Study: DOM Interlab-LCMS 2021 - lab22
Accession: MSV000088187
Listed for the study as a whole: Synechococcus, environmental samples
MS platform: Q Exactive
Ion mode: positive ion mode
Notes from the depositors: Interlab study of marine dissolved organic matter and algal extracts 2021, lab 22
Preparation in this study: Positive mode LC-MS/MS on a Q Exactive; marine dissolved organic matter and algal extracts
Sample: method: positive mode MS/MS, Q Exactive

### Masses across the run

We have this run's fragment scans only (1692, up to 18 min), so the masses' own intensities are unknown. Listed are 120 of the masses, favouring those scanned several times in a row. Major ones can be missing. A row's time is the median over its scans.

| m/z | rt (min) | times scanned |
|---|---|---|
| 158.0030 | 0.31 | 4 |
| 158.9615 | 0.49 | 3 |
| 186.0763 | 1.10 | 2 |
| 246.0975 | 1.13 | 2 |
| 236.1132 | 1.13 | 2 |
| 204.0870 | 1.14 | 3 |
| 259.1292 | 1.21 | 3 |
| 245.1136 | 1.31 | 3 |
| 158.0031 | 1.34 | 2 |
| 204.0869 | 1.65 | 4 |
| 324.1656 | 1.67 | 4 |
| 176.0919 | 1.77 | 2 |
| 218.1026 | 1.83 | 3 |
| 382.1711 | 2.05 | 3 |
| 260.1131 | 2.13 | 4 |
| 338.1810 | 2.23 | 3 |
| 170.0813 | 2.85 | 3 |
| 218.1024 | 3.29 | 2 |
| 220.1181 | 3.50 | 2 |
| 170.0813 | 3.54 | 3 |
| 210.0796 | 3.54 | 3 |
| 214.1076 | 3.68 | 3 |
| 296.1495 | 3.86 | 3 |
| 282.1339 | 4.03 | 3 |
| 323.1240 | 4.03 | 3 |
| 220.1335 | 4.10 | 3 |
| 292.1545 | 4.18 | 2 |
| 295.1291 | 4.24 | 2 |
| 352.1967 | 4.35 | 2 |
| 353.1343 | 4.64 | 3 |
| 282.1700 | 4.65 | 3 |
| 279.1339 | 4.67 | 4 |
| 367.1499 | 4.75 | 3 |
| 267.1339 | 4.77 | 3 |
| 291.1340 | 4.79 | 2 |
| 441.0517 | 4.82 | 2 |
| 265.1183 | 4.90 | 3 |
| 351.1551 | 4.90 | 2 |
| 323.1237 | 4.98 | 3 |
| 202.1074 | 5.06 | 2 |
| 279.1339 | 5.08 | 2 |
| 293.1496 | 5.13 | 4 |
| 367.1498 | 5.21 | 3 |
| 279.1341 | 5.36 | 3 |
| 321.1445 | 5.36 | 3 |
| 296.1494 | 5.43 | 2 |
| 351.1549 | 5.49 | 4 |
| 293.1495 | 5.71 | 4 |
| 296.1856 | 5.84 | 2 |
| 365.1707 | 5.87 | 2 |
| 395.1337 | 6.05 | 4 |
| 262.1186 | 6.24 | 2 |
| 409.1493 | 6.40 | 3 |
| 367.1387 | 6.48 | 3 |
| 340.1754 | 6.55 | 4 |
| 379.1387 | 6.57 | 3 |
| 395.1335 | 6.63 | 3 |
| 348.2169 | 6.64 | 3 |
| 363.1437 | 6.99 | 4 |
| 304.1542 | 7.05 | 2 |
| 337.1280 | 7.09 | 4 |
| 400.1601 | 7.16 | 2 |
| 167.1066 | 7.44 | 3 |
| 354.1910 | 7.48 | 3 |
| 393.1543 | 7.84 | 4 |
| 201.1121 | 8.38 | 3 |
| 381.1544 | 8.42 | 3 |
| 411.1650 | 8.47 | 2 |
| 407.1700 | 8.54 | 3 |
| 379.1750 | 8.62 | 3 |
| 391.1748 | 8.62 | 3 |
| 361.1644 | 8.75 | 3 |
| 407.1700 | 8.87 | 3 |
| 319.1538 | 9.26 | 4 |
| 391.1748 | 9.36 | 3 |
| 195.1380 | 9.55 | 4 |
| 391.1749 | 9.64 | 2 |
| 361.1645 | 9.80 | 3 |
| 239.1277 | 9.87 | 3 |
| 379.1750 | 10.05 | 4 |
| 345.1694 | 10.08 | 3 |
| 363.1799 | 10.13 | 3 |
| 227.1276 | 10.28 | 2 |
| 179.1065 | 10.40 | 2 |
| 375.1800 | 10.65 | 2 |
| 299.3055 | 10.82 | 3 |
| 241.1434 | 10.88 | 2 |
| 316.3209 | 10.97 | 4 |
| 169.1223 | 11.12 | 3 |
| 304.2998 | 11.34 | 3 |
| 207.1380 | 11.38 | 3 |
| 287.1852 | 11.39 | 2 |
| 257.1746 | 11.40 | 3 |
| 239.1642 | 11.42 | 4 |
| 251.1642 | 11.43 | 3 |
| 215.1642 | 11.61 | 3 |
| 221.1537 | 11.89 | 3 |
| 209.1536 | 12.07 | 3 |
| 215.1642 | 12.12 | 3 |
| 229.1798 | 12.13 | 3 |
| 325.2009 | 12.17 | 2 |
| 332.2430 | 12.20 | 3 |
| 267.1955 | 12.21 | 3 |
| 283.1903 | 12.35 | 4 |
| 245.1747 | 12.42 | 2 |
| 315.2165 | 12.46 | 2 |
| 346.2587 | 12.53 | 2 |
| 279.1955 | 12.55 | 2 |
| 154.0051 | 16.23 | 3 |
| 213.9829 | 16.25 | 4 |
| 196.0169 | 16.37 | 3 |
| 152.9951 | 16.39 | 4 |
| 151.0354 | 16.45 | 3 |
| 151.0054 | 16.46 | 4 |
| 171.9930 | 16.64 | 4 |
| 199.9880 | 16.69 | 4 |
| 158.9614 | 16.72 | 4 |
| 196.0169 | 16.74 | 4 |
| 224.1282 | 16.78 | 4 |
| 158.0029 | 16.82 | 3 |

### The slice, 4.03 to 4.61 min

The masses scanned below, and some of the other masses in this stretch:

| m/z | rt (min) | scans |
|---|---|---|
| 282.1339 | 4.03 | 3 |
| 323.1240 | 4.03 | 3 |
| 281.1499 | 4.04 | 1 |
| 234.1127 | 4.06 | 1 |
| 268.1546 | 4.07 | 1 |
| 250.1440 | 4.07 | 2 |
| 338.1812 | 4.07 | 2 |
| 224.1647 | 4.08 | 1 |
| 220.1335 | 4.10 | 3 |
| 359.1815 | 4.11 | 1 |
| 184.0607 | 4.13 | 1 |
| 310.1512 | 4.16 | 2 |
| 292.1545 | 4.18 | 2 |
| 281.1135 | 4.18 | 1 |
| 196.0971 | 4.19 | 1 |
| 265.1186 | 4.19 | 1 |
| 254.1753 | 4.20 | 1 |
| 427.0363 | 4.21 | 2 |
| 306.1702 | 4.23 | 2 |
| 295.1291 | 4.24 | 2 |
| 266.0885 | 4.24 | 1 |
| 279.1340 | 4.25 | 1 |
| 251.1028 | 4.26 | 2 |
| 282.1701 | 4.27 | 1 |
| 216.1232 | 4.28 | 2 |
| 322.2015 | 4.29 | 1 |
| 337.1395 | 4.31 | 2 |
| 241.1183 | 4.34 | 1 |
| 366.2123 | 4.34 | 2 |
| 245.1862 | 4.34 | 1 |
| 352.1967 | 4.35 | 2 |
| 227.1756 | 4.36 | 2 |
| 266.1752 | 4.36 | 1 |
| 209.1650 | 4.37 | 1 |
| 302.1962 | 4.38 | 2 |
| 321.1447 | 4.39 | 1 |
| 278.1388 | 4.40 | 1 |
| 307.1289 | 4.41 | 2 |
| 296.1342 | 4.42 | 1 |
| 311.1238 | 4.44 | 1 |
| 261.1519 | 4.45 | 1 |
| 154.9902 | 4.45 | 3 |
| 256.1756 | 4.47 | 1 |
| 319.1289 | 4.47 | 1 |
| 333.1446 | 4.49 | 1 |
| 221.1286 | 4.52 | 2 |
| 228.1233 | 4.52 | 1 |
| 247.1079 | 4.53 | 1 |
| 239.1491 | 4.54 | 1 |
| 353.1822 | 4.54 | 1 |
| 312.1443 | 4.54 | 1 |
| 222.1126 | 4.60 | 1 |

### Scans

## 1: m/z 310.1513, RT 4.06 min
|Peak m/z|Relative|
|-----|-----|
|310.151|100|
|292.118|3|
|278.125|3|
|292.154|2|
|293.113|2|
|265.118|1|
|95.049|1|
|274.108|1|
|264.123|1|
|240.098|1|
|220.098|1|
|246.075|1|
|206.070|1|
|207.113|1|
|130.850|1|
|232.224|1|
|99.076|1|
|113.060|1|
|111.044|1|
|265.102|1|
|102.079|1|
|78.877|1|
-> Losses from the precursor: CH4O to 278.125. By mass alone: 113.060 C6H9O2+, 111.044 C6H7O2+, 95.049 C6H7O+.

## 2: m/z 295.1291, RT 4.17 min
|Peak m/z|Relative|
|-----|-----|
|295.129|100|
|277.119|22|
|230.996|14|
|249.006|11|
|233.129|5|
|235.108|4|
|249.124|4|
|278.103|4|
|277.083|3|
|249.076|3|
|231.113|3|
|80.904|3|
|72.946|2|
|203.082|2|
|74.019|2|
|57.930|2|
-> Likely formula C14H18N2O5 ([M+H]+, ion C14H19N2O5+). (p = 0.81).
Fragment ions: 295.129 precursor | 278.103 C14H16NO5+ (loss of NH3) | 277.119 C14H17N2O4+ (loss of H2O) | 249.124 C13H17N2O3+ (loss of CH2O2) | 249.076 C13H13O5+ (loss of CH6N2) | 235.108 C12H15N2O3+ (loss of C2H4O2) | 233.129 C13H17N2O2+ (loss of CH2O3) | 231.113 C13H15N2O2+ (loss of CH2O2 + H2O) | 203.082 C11H11N2O2+ (loss of C3H8O3)

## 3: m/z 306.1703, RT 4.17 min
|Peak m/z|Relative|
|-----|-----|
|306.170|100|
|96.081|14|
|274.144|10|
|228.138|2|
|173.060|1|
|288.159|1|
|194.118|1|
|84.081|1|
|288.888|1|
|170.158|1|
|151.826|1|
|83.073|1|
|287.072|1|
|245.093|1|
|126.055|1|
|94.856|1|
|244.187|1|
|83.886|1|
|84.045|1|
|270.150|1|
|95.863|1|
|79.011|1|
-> Likely formula C17H23NO4 ([M+H]+, ion C17H24NO4+). (p = 0.74).
Fragment ions: 306.170 precursor | 288.159 C17H22NO3+ (loss of H2O) | 274.144 C16H20NO3+ (loss of CH4O) | 228.138 C15H18NO+ (loss of C2H6O3) | 194.118 C11H16NO2+ | 173.060 C11H9O2+ | 126.055 C6H8NO2+ | 96.081 C6H10N+ | 84.081 C5H10N+ | 84.045 C4H6NO+
Chance of each structure for C17H23NO4 [M+H]+: 0.18 COC1CC=C2CCN3CCCC4(O)COC(=O)C=C4C23C1 | 0.82 none of these

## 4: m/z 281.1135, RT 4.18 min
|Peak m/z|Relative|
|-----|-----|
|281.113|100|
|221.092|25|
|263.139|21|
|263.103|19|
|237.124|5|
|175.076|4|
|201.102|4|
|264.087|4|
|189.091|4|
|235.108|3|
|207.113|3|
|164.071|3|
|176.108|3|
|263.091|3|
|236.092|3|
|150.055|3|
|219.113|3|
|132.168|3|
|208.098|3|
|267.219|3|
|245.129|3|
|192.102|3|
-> Likely formula C13H16N2O5 ([M+H]+, ion C13H17N2O5+). (p = 0.94).
Fragment ions: 281.113 precursor | 264.087 C13H14NO5+ (loss of NH3) | 263.103 C13H15N2O4+ (loss of H2O) | 237.124 C12H17N2O3+ (loss of CO2) | 236.092 C12H14NO4+ (loss of CH3NO) | 235.108 C12H15N2O3+ (loss of CH2O2) | 221.092 C11H13N2O3+ (loss of C2H4O2) | 219.113 C12H15N2O2+ (loss of CH2O3) | 208.098 C11H14NO3+ (loss of C2H3NO2) | 207.113 C11H15N2O2+ (loss of C2H2O3) | 201.102 C12H13N2O+ (loss of CH4O4) | 192.102 C11H14NO2+ (loss of C2H3NO3) | 189.091 C12H13O2+ (loss of CH4N2O3) | 176.108 C11H14NO+ | 175.076 C11H11O2+ | 164.071 C9H10NO2+ | 150.055 C8H8NO2+
Chance of each structure for C13H16N2O5 [M+H]+: 0.14 Asp-Phe, NC(CC(=O)O)C(=O)NC(Cc1ccccc1)C(=O)O | 0.86 none of these

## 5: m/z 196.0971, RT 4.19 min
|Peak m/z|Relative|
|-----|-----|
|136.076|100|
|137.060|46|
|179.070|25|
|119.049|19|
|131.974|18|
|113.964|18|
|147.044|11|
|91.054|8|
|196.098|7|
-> [M+H]+, C10H13NO3, COC(=O)C(N)Cc1ccc(O)cc1, Tyrosine methyl ester [level 2].
Fragment ions: 196.098 precursor | 179.070 C10H11O3+ (loss of NH3) | 147.044 C9H7O2+ | 137.060 C8H9O2+ (loss of C2H5NO) | 136.076 C8H10NO+ tyrosine immonium | 119.049 C8H7O+ (loss of C2H7NO2) | 91.054 C7H7+ benzyl/tropylium

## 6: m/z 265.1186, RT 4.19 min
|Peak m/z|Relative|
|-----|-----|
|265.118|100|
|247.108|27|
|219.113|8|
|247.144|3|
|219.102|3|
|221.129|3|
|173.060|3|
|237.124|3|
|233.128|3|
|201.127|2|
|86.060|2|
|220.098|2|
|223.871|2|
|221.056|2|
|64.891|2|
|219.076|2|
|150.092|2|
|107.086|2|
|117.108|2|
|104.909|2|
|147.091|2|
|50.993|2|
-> Tentatively Phenylacetylglutamine, NC(=O)CCC(NC(=O)Cc1ccccc1)C(=O)O (C13H16N2O4, [M+H]+). (p = 0.57).
Fragment ions: 265.118 precursor | 247.108 C13H15N2O3+ (loss of H2O) | 237.124 C12H17N2O3+ (loss of CO) | 221.129 C12H17N2O2+ (loss of CO2) | 221.056 C10H9N2O4+ (loss of C3H8) | 219.113 C12H15N2O2+ (loss of CH2O2) | 219.076 C11H11N2O3+ (loss of C2H6O) | 173.060 C11H9O2+ (loss of C2H8N2O2) | 150.092 C9H12NO+ | 147.091 C9H11N2+ | 107.086 C8H11+ | 86.060 C4H8NO+
Chance of each structure for C13H16N2O4 [M+H]+: 0.57 Phenylacetylglutamine, NC(=O)CCC(NC(=O)Cc1ccccc1)C(=O)O | 0.43 none of these

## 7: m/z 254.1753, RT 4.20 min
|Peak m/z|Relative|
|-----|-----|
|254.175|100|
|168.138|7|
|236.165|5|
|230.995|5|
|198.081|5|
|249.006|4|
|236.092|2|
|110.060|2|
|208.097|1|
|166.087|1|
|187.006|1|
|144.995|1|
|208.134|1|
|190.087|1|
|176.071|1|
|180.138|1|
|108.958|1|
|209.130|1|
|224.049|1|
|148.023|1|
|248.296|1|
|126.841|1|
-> Best ion formula, uncertain: C14H24NO3+.

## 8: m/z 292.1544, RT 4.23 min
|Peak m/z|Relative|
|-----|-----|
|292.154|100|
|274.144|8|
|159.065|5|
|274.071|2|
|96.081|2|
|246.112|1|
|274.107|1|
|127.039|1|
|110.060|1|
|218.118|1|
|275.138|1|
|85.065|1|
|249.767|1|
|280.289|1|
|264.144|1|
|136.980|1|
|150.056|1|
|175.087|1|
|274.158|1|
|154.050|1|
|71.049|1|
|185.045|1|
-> Best ion formula, uncertain: C16H22NO4+. (p = 0.88).
Fragment ions: 292.154 precursor | 274.144 C16H20NO3+ (loss of H2O) | 246.112 C14H16NO3+ (loss of C2H6O) | 218.118 C13H16NO2+ (loss of C3H6O2) | 159.065 C7H11O4+ | 154.050 C7H8NO3+ | 150.056 C8H8NO2+ | 127.039 C6H7O3+ | 110.060 C6H8NO+ | 96.081 C6H10N+ | 85.065 C5H9O+ | 71.049 C4H7O+

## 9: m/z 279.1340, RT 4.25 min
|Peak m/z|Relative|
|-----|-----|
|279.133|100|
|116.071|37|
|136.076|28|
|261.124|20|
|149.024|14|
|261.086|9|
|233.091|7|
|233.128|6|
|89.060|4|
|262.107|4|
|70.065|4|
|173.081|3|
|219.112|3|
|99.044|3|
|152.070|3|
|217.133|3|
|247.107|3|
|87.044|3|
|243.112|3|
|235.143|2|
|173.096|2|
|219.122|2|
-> [M+H]+ of C14H18N2O4; a weak lead is tyrosyl-proline, NC(Cc1ccc(O)cc1)C(=O)N1CCCC1C(=O)O or something close to it. (p = 0.59). Likely class: Carboxylic acids and derivatives.
Fragment ions: 279.133 precursor | 262.107 C14H16NO4+ (loss of NH3) | 261.124 C14H17N2O3+ (loss of H2O) | 247.107 C13H15N2O3+ (loss of CH4O) | 243.112 C14H15N2O2+ (loss of 2 H2O) | 235.143 C13H19N2O2+ (loss of CO2) | 233.128 C13H17N2O2+ (loss of CH2O2) | 219.112 C12H15N2O2+ (loss of C2H4O2) | 217.133 C13H17N2O+ (loss of CH2O3) | 173.096 C12H13O+ | 173.081 C8H13O4+ | 152.070 C8H10NO2+ | 149.024 C8H5O3+ | 136.076 C8H10NO+ | 116.071 C5H10NO2+ | 99.044 C5H7O2+ | 87.044 C4H7O2+ | 70.065 C4H8N+
Chance of each structure for C14H18N2O4 [M+H]+: 0.21 tyrosyl-proline, NC(Cc1ccc(O)cc1)C(=O)N1CCCC1C(=O)O | 0.79 none of these

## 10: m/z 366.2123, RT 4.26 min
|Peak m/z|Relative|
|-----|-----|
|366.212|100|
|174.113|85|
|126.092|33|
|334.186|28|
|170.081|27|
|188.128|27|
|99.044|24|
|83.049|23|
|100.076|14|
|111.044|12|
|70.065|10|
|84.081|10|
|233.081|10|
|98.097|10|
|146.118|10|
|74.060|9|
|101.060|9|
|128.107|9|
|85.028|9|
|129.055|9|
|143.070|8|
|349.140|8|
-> Best ion formula, uncertain: C16H32NO8+. (p = 0.57).
Fragment ions: 366.212 precursor | 334.186 C15H28NO7+ (loss of CH4O) | 188.128 C9H18NO3+ | 174.113 C8H16NO3+ | 170.081 C8H12NO3+ | 146.118 C7H16NO2+ | 143.070 C7H11O3+ | 129.055 C6H9O3+ | 128.107 C7H14NO+ | 126.092 C7H12NO+ | 111.044 C6H7O2+ | 101.060 C5H9O2+ | 100.076 C5H10NO+ | 99.044 C5H7O2+ | 98.097 C6H12N+ | 85.028 C4H5O2+ | 84.081 C5H10N+ | 83.049 C5H7O+ | 74.060 C3H8NO+ | 70.065 C4H8N+
Chance of each structure for C16H31NO8 [M+H]+: 0.20 CCC1C(CO)OC(OC2C(CO)OC(OC)C(C)C2O)C(N)C1O | 0.12 COC1C(C)OC(OC2C(C)OC(O)C(O)C2N(C)C)C(OC)C1O | 0.68 none of these

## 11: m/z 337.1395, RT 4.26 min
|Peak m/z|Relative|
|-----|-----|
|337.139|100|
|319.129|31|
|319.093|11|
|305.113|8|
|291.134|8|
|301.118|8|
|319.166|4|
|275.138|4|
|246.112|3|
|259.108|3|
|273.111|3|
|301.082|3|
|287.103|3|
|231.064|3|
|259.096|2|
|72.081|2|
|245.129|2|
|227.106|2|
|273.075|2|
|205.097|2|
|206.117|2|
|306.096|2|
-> Best ion formula, uncertain: C16H21N2O6+. (p = 0.65).
Fragment ions: 337.139 precursor | 319.129 C16H19N2O5+ (loss of H2O) | 306.096 C15H16NO6+ (loss of CH5N) | 305.113 C15H17N2O5+ (loss of CH4O) | 301.118 C16H17N2O4+ (loss of 2 H2O) | 291.134 C15H19N2O4+ (loss of CH2O2) | 287.103 C15H15N2O4+ | 275.138 C15H19N2O3+ (loss of CH2O3) | 273.075 C15H13O5+ | 259.108 C14H15N2O3+ (loss of C2H6O3) | 259.096 C15H15O4+ (loss of CH6N2O2) | 246.112 C14H16NO3+ (loss of C2H5NO3) | 245.129 C14H17N2O2+ (loss of C2H4O4) | 231.064 C13H11O4+ | 227.106 C15H15O2+ | 206.117 C12H16NO2+ | 205.097 C11H13N2O2+ | 72.081 C4H10N+

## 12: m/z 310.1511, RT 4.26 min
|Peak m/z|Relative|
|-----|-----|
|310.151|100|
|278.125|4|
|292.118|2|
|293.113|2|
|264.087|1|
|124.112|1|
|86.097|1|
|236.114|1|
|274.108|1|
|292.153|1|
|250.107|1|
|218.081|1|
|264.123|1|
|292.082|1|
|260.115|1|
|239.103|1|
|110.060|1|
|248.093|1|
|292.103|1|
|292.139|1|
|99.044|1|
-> Losses from the precursor: CH4O to 278.125. By mass alone: 124.112 C8H14N+, 110.060 C6H8NO+, 99.044 C5H7O2+, 86.097 C5H12N+. Commonly read as 86.097 (leucine or isoleucine immonium), though other structures fit.

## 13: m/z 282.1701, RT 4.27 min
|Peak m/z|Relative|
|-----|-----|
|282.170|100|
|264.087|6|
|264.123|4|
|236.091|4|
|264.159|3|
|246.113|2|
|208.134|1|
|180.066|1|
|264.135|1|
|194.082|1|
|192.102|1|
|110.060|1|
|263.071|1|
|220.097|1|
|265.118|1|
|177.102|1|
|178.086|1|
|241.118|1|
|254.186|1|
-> Likely formula C15H23NO4 ([M+H]+, ion C15H24NO4+).

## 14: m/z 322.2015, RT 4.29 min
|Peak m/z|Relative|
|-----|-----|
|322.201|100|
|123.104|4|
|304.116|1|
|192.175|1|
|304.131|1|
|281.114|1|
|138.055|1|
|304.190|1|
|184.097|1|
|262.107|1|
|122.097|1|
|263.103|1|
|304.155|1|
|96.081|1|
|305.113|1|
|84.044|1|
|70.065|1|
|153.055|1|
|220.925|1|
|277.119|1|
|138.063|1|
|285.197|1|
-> Best ion formula, uncertain: C18H28NO4+. (p = 0.72).
Fragment ions: 322.201 precursor | 304.190 C18H26NO3+ (loss of H2O) | 192.175 C13H22N+ | 184.097 C9H14NO3+ | 153.055 C8H9O3+ | 138.055 C7H8NO2+ | 122.097 C8H12N+ | 96.081 C6H10N+ | 84.044 C4H6NO+ | 70.065 C4H8N+

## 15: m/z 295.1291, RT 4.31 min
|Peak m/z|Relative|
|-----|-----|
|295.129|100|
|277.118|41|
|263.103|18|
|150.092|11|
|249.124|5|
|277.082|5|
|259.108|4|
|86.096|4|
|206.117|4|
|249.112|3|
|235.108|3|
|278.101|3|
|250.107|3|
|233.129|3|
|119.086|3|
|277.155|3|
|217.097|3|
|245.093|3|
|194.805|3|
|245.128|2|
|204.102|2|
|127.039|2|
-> [M+H]+ of C14H18N2O5; a weak lead is Aspartame, COC(=O)C(Cc1ccccc1)NC(=O)C(N)CC(=O)O or something close to it. (p = 0.61).
Fragment ions: 295.129 precursor | 277.118 C14H17N2O4+ (loss of H2O) | 263.103 C13H15N2O4+ (loss of CH4O) | 259.108 C14H15N2O3+ (loss of 2 H2O) | 250.107 C13H16NO4+ (loss of CH3NO) | 249.124 C13H17N2O3+ (loss of CH2O2) | 245.093 C13H13N2O3+ | 235.108 C12H15N2O3+ (loss of C2H4O2) | 233.129 C13H17N2O2+ (loss of CH2O3) | 217.097 C12H13N2O2+ (loss of C2H6O3) | 206.117 C12H16NO2+ (loss of C2H3NO3) | 204.102 C12H14NO2+ (loss of C2H5NO3) | 150.092 C9H12NO+ | 127.039 C6H7O3+ | 119.086 C9H11+ | 86.096 C5H12N+

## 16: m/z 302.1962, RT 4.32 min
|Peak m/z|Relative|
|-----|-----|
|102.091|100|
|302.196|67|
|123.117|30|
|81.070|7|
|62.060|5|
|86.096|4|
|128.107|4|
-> Tentatively CC1(C)CC(OC(=O)CCC(=O)O)CC(C)(C)N1CCO (C15H27NO5, [M+H]+). (p = 0.65).
Fragment ions: 302.196 precursor | 128.107 C7H14NO+ | 123.117 C9H15+ | 102.091 C5H12NO+ | 86.096 C5H12N+ | 81.070 C6H9+ | 62.060 C2H8NO+
Chance of each structure for C15H27NO5 [M+H]+: 0.65 CC1(C)CC(OC(=O)CCC(=O)O)CC(C)(C)N1CCO | 0.05 CC1(C)CC(O)CC(C)(C)N1CCOC(=O)CCC(=O)O | 0.04 CCON1C(C)(C)CC(OC(=O)CCC(=O)O)CC1(C)C | 0.03 CC(O)N1C(C)(C)CC(OC(=O)CCC(=O)O)CC1(C)C | 0.23 none of these

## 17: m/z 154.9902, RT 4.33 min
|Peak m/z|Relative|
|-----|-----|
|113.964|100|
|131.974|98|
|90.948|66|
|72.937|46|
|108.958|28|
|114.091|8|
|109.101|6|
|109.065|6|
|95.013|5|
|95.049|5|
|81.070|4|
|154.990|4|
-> Likely inorganic or metal-containing ion. (p = 0.80)

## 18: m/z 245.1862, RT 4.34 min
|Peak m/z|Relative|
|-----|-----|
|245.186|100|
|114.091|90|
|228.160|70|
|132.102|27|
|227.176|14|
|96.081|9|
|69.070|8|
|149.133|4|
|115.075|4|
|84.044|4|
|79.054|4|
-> Likely N-(6-aminohexanoyl)-6-aminohexanoic acid, NCCCCCC(=O)NCCCCCC(=O)O (C12H24N2O3, [M+H]+). (p = 0.74). Likely class: Fatty Acyls.
Fragment ions: 245.186 precursor | 228.160 C12H22NO3+ (loss of NH3) | 227.176 C12H23N2O2+ (loss of H2O) | 149.133 C11H17+ | 132.102 C6H14NO2+ from *NCCCCCC(=O)O | 115.075 C6H11O2+ from *CCCCCC(=O)O | 114.091 C6H12NO+ from *C(=O)CCCCCN | 96.081 C6H10N+ | 84.044 C4H6NO+ | 79.054 C6H7+ | 69.070 C5H9+
Chance of each structure for C12H24N2O3 [M+H]+: 0.74 N-(6-aminohexanoyl)-6-aminohexanoic acid, NCCCCCC(=O)NCCCCCC(=O)O | 0.26 none of these

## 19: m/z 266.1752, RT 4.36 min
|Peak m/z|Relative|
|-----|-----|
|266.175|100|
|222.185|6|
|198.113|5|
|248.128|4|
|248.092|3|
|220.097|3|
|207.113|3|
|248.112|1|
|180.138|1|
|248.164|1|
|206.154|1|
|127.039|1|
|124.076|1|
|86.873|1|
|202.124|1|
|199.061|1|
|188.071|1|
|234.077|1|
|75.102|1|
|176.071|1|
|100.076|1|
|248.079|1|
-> Likely formula C15H23NO3 ([M+H]+, ion C15H24NO3+).

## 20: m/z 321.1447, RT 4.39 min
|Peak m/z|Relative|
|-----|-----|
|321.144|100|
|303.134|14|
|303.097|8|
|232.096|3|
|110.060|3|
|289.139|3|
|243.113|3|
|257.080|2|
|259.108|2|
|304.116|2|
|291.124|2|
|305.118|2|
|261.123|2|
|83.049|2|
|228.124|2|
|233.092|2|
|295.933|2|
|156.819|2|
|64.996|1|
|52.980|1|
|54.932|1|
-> Best ion formula, uncertain: C16H21N2O5+. (p = 0.77).
Fragment ions: 321.144 precursor | 303.134 C16H19N2O4+ (loss of H2O) | 261.123 C14H17N2O3+ (loss of C2H4O2) | 259.108 C14H15N2O3+ (loss of C2H6O2) | 257.080 C15H13O4+ | 243.113 C14H15N2O2+ (loss of C2H6O3) | 233.092 C12H13N2O3+ (loss of C4H8O2) | 232.096 C13H14NO3+ (loss of C3H7NO2) | 110.060 C6H8NO+ | 83.049 C5H7O+
Chance of each structure for C16H20N2O5 [M+H]+: 0.11 Cc1ncc(CO)c(C(CO)c2[nH]cc(C)c(=O)c2CO)c1O | 0.89 none of these

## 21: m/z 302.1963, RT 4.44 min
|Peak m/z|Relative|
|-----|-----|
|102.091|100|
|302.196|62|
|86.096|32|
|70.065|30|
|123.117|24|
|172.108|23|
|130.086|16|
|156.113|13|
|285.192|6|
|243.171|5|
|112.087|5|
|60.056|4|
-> Best ion formula, uncertain: C15H28NO5+. (p = 0.78).
Fragment ions: 302.196 precursor | 130.086 C6H12NO2+ | 123.117 C9H15+ | 102.091 C5H12NO+ | 86.096 C5H12N+ | 70.065 C4H8N+
Chance of each structure for C15H27NO5 [M+H]+: 0.17 CC1(C)CC(OC(=O)CCC(=O)O)CC(C)(C)N1CCO | 0.83 none of these

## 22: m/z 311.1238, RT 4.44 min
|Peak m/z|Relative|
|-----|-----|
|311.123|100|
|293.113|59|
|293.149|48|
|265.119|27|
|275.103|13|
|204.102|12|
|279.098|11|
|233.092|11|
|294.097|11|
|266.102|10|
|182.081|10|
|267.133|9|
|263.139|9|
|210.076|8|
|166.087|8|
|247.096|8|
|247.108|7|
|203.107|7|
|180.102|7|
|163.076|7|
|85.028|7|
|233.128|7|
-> Likely formula C14H18N2O6 ([M+H]+, ion C14H19N2O6+). (p = 0.71).
Fragment ions: 311.123 precursor | 294.097 C14H16NO6+ (loss of NH3) | 293.113 C14H17N2O5+ (loss of H2O) | 279.098 C13H15N2O5+ (loss of CH4O) | 275.103 C14H15N2O4+ (loss of 2 H2O) | 266.102 C13H16NO5+ (loss of CH3NO) | 265.119 C13H17N2O4+ (loss of CH2O2) | 247.108 C13H15N2O3+ (loss of CH2O2 + H2O) | 233.128 C13H17N2O2+ (loss of CH2O4) | 233.092 C12H13N2O3+ (loss of C2H6O3) | 210.076 C10H12NO4+ | 204.102 C12H14NO2+ | 203.107 C13H15O2+ | 182.081 C9H12NO3+ | 180.102 C10H14NO2+ | 166.087 C9H12NO2+ | 163.076 C10H11O2+ | 85.028 C4H5O2+

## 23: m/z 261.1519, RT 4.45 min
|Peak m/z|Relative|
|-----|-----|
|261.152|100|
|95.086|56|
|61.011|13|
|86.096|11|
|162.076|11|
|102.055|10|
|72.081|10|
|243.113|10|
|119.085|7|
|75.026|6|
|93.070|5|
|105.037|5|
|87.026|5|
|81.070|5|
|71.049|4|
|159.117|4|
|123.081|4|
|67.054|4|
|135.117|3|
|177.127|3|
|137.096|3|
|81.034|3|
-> By mass alone: 95.086 C7H11+, 81.070 C6H9+, 72.081 C4H10N+, 71.049 C4H7O+, 67.054 C5H7+.

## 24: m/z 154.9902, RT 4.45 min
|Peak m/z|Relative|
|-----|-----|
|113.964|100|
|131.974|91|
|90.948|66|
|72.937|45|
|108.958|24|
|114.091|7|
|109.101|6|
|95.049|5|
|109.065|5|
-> Likely inorganic or metal-containing ion. (p = 0.80)

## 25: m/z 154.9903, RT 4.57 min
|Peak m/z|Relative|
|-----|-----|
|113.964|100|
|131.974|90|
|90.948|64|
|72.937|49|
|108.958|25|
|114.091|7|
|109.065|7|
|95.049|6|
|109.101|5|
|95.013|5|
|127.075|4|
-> Likely inorganic or metal-containing ion. (p = 0.80)

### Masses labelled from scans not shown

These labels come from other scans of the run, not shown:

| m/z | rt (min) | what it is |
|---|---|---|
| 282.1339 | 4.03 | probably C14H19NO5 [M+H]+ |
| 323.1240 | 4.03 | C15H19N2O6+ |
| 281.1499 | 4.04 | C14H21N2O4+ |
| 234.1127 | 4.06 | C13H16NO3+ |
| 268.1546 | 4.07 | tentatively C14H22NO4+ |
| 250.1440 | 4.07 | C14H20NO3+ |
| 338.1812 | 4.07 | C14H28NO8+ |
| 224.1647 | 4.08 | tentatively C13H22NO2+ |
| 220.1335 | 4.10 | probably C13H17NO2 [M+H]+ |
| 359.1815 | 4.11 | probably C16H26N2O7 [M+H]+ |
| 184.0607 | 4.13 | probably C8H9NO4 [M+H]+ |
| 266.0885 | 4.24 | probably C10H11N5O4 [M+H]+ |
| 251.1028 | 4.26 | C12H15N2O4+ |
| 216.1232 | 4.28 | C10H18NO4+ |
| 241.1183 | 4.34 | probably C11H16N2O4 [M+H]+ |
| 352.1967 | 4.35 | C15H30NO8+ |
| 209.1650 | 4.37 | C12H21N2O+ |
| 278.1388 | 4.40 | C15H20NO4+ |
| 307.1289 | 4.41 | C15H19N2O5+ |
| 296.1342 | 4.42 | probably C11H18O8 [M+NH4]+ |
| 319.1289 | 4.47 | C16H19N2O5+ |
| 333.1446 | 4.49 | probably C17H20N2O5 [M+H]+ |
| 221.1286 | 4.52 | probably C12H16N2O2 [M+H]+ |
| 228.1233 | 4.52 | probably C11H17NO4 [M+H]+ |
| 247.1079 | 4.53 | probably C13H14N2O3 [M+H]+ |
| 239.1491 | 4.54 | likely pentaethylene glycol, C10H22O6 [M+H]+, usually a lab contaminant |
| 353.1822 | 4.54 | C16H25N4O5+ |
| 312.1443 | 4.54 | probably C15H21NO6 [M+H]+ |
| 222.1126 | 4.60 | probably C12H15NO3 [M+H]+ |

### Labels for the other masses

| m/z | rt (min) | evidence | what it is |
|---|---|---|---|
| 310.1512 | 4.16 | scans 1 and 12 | unlabelled |
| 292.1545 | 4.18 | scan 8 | tentatively C16H22NO4+ |
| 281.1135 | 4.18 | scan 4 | probably C13H16N2O5 [M+H]+ |
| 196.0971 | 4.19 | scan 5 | putatively Tyrosine methyl ester, C10H13NO3 [M+H]+ |
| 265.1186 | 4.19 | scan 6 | tentatively Phenylacetylglutamine, C13H16N2O4 [M+H]+ |
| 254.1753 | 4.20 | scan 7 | tentatively C14H24NO3+ |
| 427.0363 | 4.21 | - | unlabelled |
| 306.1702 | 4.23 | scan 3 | probably C17H23NO4 [M+H]+ |
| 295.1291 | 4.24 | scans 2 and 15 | tentatively Aspartame or an isomer, C14H18N2O5 [M+H]+ |
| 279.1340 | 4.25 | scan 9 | tentatively tyrosyl-proline or an isomer, C14H18N2O4 [M+H]+ |
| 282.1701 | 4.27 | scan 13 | probably C15H23NO4 [M+H]+ |
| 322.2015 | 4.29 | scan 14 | tentatively C18H28NO4+ |
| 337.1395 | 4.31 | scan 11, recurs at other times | tentatively C16H21N2O6+ (perhaps background, or a peak's tail) |
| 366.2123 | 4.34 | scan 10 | tentatively C16H32NO8+ |
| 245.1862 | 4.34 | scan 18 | likely N-(6-aminohexanoyl)-6-aminohexanoic acid, C12H24N2O3 [M+H]+, usually a lab contaminant |
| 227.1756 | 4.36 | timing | probably [M+H-H2O]+ of the molecule that gives 245.1862 (likely N-(6-aminohexanoyl)-6-aminohexanoic acid), usually a lab contaminant |
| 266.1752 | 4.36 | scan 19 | probably C15H23NO3 [M+H]+ |
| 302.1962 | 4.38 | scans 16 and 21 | tentatively CC1(C)CC(OC(=O)CCC(=O)O)CC(C)(C)N1CCO, C15H27NO5 [M+H]+, usually a lab contaminant |
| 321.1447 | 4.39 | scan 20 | tentatively C16H21N2O5+ |
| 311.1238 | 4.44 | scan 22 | probably C14H18N2O6 [M+H]+ |
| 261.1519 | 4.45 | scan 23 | unlabelled |
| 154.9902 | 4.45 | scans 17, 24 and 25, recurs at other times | probably an inorganic or metal-containing ion (perhaps background, or a peak's tail) |
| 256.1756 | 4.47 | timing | probably [M+NH4]+ of the molecule that gives 239.1491 (likely pentaethylene glycol), usually a lab contaminant |

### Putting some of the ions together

- At 4.34 min, 2 masses probably come from one molecule, likely N-(6-aminohexanoyl)-6-aminohexanoic acid (C12H24N2O3), usually a lab contaminant: 245.1862 [M+H]+ and 227.1756 [M+H-H2O]+.
- At 4.54 min, 2 masses probably come from one molecule, likely pentaethylene glycol (C10H22O6), usually a lab contaminant: 239.1491 [M+H]+ and 256.1756 [M+NH4]+.